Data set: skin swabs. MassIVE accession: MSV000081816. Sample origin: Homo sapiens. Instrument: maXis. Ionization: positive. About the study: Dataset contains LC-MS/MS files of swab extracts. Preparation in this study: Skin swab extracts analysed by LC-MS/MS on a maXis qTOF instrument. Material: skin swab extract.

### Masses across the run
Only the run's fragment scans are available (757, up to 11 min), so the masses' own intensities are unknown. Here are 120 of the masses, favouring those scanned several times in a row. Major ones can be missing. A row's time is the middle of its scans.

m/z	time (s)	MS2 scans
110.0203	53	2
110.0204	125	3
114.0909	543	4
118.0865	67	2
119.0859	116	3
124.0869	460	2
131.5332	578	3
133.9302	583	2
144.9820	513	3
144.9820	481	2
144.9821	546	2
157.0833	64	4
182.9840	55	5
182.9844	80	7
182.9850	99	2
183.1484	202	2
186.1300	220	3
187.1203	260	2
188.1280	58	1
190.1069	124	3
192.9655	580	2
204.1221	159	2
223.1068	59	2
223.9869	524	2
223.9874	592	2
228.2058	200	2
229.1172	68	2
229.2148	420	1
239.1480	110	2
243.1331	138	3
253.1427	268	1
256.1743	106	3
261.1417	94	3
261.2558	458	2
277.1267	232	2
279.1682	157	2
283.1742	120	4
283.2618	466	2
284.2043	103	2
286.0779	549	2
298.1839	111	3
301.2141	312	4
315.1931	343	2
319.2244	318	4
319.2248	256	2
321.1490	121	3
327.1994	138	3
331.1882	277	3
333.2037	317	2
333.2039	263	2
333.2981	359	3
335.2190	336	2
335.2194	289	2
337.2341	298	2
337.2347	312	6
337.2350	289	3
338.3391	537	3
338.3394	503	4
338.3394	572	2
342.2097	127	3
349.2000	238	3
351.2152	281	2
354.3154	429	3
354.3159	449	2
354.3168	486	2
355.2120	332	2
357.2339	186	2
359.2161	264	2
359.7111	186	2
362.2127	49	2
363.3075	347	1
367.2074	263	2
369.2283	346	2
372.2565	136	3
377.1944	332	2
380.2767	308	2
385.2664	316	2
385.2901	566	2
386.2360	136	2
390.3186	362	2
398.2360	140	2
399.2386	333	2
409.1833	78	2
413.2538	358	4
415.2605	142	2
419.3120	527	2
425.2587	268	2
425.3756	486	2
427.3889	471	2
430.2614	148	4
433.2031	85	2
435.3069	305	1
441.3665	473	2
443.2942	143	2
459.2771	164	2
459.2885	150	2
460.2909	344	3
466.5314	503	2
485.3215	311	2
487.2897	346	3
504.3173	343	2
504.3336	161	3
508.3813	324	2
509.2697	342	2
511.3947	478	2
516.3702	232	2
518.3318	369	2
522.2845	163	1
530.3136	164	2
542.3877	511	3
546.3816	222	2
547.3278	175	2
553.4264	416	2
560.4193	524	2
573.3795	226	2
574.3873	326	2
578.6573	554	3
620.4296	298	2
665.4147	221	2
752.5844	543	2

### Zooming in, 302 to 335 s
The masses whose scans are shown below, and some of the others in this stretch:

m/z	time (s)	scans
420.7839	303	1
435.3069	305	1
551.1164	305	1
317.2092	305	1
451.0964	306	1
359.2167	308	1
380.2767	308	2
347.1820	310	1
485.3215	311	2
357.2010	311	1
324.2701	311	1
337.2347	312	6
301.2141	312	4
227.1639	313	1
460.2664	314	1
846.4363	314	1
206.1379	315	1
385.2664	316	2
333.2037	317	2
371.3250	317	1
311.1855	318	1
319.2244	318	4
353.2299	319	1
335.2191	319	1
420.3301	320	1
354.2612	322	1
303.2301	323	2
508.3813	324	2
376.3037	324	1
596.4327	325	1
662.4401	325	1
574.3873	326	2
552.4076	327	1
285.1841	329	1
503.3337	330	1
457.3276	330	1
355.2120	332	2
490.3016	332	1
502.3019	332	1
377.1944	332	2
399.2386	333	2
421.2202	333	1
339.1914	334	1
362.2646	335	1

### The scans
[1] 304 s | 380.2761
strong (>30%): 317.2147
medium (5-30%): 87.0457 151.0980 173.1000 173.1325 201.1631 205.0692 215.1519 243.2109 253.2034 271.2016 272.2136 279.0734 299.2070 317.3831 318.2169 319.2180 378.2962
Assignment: Best ion formula, uncertain: C22H38NO4+. This scan alone may not settle the call. Some main peaks are unassigned, so the spectrum may be mixed.

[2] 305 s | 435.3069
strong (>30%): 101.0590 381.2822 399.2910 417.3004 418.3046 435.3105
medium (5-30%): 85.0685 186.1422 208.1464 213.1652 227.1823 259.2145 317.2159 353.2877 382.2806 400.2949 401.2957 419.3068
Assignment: Best ion formula, uncertain: C26H43O5+. This scan alone may not settle the call. Estimated probability 0.87.

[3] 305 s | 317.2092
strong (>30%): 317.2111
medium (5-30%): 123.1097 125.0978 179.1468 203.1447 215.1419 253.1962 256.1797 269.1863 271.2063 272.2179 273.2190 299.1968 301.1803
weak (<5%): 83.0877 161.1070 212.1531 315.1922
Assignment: Precursor loses H2O to 299.1968, CO2 to 273.2190, CH2O2 to 271.2063. Fragments: 271.2063 C19H27O+, 253.1962 C19H25+, 215.1419 C15H19O+. Ion C20H29O3+, likely [M+H]+ of C20H28O3; structure open. Estimated probability 0.73.

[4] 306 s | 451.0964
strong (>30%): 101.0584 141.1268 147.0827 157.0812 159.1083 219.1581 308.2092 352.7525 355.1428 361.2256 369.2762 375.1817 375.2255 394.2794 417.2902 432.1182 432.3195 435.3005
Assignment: Best ion formula, uncertain: C22H20NaO9+. Another ion of the same compound would help confirm this. Some main peaks are unassigned, so the spectrum may be mixed.

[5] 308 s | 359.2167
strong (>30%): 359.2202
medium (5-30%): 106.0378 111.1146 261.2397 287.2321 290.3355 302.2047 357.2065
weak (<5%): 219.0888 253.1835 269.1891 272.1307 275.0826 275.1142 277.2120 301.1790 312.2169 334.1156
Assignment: Best ion formula, uncertain: C20H32NaO4+. This scan alone may not settle the call.

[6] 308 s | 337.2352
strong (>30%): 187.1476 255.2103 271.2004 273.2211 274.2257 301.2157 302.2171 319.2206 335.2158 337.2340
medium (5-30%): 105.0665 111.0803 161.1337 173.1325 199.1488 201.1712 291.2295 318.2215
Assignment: The ion is C20H33O4+. Estimated probability 0.94.

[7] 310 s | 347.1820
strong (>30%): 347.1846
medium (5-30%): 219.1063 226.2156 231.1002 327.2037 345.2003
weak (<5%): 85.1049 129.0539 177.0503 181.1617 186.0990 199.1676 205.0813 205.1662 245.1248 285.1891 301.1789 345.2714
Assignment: Precursor loses CH2O2 to 301.1789. Best ion formula, uncertain: C20H27O5+. This scan alone may not settle the call.

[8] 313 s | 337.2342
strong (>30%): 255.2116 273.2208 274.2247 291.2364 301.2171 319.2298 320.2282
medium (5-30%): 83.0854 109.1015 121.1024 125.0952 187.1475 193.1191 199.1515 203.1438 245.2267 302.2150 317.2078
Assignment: Assigned product ions: 319.2298 C20H31O3+, 301.2171 C20H29O2+, 273.2208 C19H29O+, 255.2116 C19H27+. Ion C20H33O4+, likely [M+H]+ of C20H32O4; structure open. Estimated probability 0.92.

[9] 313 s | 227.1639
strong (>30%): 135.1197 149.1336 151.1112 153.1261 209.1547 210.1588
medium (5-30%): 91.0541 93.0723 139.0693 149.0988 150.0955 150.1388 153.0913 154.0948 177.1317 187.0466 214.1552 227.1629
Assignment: Precursor loses H2O to 209.1547. Fragment formulas: 209.1547 C13H21O2+, 153.1261 C10H17O+, 151.1112 C10H15O+, 149.1336 C11H17+. Tentatively Methyl dihydrojasmonate, CCCCCC1C(=O)CCC1CC(=O)OC (C13H22O3, [M+H]+). Estimated probability 0.64.
Possible structures for C13H22O3 [M+H]+ (probability):
- Methyl dihydrojasmonate, CCCCCC1C(=O)CCC1CC(=O)OC: 64%
- CCCCC1OC2CC(CC(=O)OC)C1C2: 5%
- not listed: 31%

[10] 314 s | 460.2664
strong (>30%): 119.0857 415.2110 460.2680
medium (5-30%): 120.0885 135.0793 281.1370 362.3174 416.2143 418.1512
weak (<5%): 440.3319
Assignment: Precursor loses C2H7N to 415.2110. No formula scored well. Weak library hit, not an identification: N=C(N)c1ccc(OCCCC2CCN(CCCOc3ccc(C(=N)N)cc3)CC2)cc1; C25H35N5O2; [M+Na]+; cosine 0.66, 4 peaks.

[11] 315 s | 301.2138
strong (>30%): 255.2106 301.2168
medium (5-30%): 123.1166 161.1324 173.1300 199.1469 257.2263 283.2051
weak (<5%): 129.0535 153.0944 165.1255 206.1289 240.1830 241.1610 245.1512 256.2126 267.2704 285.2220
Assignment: Precursor loses H2O to 283.2051, CO2 to 257.2263, CH2O2 to 255.2106, C4H8 to 245.1512. Assigned ions: 283.2051 C20H27O+, 255.2106 C19H27+. Best ion formula, uncertain: C20H29O2+. Estimated probability 0.85.

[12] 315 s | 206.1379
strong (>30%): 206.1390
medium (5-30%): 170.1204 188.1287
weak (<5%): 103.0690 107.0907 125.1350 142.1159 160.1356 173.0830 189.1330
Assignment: Precursor loses H2O to 188.1287. Ion C9H20NO4+, likely [M+H]+ of C9H19NO4; structure open.

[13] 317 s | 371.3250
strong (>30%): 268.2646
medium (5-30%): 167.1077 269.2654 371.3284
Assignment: Fragment formulas: 268.2646 C17H34NO+, 167.1077 C10H15O2+. Best ion formula, uncertain: C21H43N2O3+. Estimated probability 0.77.

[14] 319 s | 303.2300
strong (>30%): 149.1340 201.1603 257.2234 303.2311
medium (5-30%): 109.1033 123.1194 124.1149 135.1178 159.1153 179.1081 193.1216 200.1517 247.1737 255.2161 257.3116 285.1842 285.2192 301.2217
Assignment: Precursor loses H2O to 285.2192, CH2O2 to 257.2234. Fragments: 285.2192 C20H29O+, 257.2234 C19H29+, 149.1340 C11H17+. The ion is C20H31O2+.

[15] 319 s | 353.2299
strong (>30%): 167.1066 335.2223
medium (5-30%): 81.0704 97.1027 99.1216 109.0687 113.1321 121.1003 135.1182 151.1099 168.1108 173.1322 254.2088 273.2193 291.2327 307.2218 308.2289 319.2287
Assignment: Precursor loses CH2O2 to 307.2218. Assigned product ions: 335.2223 C20H31O4+, 273.2193 C19H29O+, 167.1066 C10H15O2+. Best ion formula, uncertain: C20H33O5+. Estimated probability 0.86.
Possible structures for C20H32O5 [M+H]+ (probability):
- Prostaglandin H2, CCCCCC(O)C=CC1C2CC(OO2)C1CC=CCCCC(=O)O: 26%
- not listed: 74%

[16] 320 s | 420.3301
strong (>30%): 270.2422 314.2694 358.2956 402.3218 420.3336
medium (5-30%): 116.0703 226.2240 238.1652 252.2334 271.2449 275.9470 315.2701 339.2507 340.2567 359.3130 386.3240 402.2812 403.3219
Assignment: Precursor loses H2O to 402.3218. Tentatively CCCCCCCCCCCC(=O)NCCOCCOCCOCCOCCO or a related isomer (C22H45NO6, [M+H]+). This scan alone may not settle the call. Estimated probability 0.63.

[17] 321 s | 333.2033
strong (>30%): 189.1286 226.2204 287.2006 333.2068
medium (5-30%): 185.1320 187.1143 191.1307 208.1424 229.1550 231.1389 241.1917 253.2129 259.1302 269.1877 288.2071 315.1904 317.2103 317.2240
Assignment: Precursor loses H2O to 315.1904, CH2O2 + H2O to 269.1877. Fragments: 287.2006 C19H27O2+, 259.1302 C16H19O3+, 231.1389 C15H19O2+, 189.1286 C13H17O+. Best ion formula, uncertain: C20H29O4+. Estimated probability 0.59.

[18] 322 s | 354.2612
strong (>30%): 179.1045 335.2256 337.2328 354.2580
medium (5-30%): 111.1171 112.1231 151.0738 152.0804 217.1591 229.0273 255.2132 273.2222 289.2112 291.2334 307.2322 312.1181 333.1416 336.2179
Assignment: Precursor loses NH3 to 337.2328. By mass alone: 111.1171 C8H15+. No formula scored well. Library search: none.

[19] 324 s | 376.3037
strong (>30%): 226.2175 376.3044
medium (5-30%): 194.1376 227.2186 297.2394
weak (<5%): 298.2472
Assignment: Assigned ions: 297.2394 C18H33O3+, 226.2175 C14H28NO+. [M+H]+ of C20H41NO5; probably CCCCCCCCCCCC(=O)NCCOCCOCCOCCO or a near isomer. Estimated probability 0.77. Class: Carboxylic acids and derivatives.

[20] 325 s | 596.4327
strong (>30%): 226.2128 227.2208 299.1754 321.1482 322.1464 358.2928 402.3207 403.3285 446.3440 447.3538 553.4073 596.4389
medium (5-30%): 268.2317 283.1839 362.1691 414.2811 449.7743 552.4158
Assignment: Best ion formula, uncertain: C30H62NO10+. This scan alone may not settle the call.

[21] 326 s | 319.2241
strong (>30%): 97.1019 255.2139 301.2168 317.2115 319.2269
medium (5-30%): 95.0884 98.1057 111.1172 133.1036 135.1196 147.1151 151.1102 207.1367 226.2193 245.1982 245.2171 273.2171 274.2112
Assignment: Precursor loses CH2O2 to 273.2171. Assigned ions: 301.2168 C20H29O2+, 151.1102 C10H15O+, 111.1172 C8H15+, 97.1019 C7H13+. Best ion formula, uncertain: C20H31O3+.

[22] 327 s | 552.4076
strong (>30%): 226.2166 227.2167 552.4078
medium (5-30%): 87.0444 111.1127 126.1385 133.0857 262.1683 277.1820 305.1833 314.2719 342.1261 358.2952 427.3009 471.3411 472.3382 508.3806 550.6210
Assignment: By mass alone: 87.0444 C4H7O2+. No formula scored well. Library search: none.

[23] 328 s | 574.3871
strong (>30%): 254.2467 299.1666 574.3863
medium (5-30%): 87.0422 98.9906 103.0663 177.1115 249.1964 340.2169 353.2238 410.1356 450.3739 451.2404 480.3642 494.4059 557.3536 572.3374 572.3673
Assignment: By mass alone: 87.0422 C4H7O2+. Tentative formulas, best first: C30H57NO7P+ 0.30; C28H58NNaO7P+ 0.16. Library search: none.

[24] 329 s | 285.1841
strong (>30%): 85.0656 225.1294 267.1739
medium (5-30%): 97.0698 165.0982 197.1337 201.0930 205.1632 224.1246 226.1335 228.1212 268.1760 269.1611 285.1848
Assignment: Fragment formulas: 267.1739 C19H23O+, 225.1294 C16H17O+, 85.0656 C5H9O+. The ion is C19H25O2+. Estimated probability 1.00.

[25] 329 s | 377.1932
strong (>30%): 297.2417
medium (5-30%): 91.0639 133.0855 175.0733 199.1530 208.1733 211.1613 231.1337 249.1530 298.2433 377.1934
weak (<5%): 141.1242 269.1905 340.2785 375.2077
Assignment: Peaks explained: 297.2417 C16H34NaO3+, 133.0855 C6H13O3+. Ion C16H34NaO6S+, likely [M+Na]+ of C16H34O6S; structure open. Estimated probability 0.74.
Possible structures for C16H34O6S [M+Na]+ (probability):
- 2-(2-dodecoxyethoxy)ethyl hydrogen sulfate, CCCCCCCCCCCCOCCOCCOS(=O)(=O)O: 45%
- not listed: 55%

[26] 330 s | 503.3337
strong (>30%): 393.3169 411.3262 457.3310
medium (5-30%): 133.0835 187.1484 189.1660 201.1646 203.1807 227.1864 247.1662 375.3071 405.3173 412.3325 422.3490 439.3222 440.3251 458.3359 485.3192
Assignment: Precursor loses H2O to 485.3192, CH2O2 to 457.3310. Ion C30H47O6+, likely [M+H]+ of C30H46O6; structure open. Estimated probability 0.84.
Possible structures for C30H46O6 [M+H]+ (probability):
- CC1(C)CCC2(C(=O)O)CCC3(C)C(=CCC4C(C)(CC(=O)O)C(C(C)(C)C(=O)O)CCC43C)C2C1: 14%
- Medicagenic acid, CC1(C)CCC2(C(=O)O)CCC3(C)C(=CCC4C5(C)CC(O)C(O)C(C)(C(=O)O)C5CCC43C)C2C1: 8%
- C=C(C)C1CCC2(C(=O)O)CCC3(C)C(CCC4C(C)(CC(=O)O)C(C(C)(C)C(=O)O)CCC43C)C12: 4%
- not listed: 74%

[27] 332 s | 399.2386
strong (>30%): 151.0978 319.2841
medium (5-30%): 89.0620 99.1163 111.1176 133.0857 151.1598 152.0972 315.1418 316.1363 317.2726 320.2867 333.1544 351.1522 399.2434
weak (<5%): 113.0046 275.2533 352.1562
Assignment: Precursor loses SO3 to 319.2841. Best ion formula, uncertain: C18H39O7S+. This scan alone may not settle the call. Estimated probability 0.57.
Possible structures for C18H38O7S [M+H]+ (probability):
- 2-[2-(2-dodecoxyethoxy)ethoxy]ethyl hydrogen sulfate, CCCCCCCCCCCCOCCOCCOCCOS(=O)(=O)O: 21%
- not listed: 79%

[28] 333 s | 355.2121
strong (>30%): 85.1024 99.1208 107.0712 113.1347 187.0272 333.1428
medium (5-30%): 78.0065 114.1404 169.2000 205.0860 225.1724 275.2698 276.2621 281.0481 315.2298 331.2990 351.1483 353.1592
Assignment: Appears at about the same time as scan 25, and together they fit one molecule, C16H34O6S, as [M+Na]+ there and [M+H]+ here. So this ion is probably C16H35O6S+.

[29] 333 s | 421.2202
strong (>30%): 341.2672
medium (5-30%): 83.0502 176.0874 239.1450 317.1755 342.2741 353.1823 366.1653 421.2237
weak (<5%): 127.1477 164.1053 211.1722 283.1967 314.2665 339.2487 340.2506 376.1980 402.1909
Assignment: Ion C18H38NaO7S+, likely [M+Na]+ of C18H38O7S; structure open. Estimated probability 0.83. Class: Organic sulfuric acids and derivatives. This scan alone may not settle the call.
Possible structures for C18H38O7S [M+Na]+ (probability):
- 2-[2-(2-dodecoxyethoxy)ethoxy]ethyl hydrogen sulfate, CCCCCCCCCCCCOCCOCCOCCOS(=O)(=O)O: 37%
- not listed: 63%

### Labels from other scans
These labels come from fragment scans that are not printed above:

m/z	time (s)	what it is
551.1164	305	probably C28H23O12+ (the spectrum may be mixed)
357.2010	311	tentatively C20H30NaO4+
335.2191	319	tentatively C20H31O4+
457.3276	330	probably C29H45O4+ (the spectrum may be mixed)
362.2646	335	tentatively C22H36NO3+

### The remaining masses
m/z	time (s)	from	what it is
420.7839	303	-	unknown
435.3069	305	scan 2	tentatively C26H43O5+
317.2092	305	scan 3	probably C20H28O3 [M+H]+
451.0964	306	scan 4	tentatively C22H20NaO9+ (the spectrum may be mixed)
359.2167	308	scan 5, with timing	probably [M+Na]+ of the molecule that gives 337.2347 (C20H32O4)
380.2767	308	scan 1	tentatively C22H38NO4+ (the spectrum may be mixed)
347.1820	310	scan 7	tentatively C20H27O5+
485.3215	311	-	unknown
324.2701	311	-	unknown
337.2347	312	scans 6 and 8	probably C20H32O4 [M+H]+
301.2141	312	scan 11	tentatively C20H29O2+
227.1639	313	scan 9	tentatively Methyl dihydrojasmonate, C13H22O3 [M+H]+
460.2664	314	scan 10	unknown
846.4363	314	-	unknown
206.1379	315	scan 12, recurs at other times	probably C9H19NO4 [M+H]+ (perhaps background, or a peak's tail)
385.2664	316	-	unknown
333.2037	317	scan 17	tentatively C20H29O4+
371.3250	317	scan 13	tentatively C21H43N2O3+
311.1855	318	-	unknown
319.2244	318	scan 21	tentatively C20H31O3+
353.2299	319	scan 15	tentatively C20H33O5+
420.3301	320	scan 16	tentatively CCCCCCCCCCCC(=O)NCCOCCOCCOCCOCCO or an isomer, C22H45NO6 [M+H]+, usually a lab contaminant
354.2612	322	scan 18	unknown
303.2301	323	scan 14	probably C20H31O2+
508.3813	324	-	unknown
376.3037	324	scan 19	likely CCCCCCCCCCCC(=O)NCCOCCOCCOCCO or an isomer, C20H41NO5 [M+H]+, usually a lab contaminant
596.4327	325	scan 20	tentatively C30H62NO10+
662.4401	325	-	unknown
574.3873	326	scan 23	unknown
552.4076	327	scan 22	unknown
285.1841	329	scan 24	C19H25O2+
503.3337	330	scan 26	probably C30H46O6 [M+H]+
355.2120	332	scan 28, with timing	probably [M+H]+ of the molecule that gives 377.1944 (C16H34O6S)
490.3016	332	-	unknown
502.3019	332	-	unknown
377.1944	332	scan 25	probably C16H34O6S [M+Na]+
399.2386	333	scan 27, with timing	probably [M+H]+ of the molecule that gives 421.2202 (C18H38O7S)
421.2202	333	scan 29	probably C18H38O7S [M+Na]+
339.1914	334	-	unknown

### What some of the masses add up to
- At 312 s, 2 masses probably come from one molecule, C20H32O4: 337.2347 [M+H]+ and 359.2167 [M+Na]+.
- At 332 s, 2 masses probably come from one molecule, C16H34O6S: 377.1944 [M+Na]+ and 355.2120 [M+H]+.
- At 333 s, 2 masses probably come from one molecule, C18H38O7S: 421.2202 [M+Na]+ and 399.2386 [M+H]+.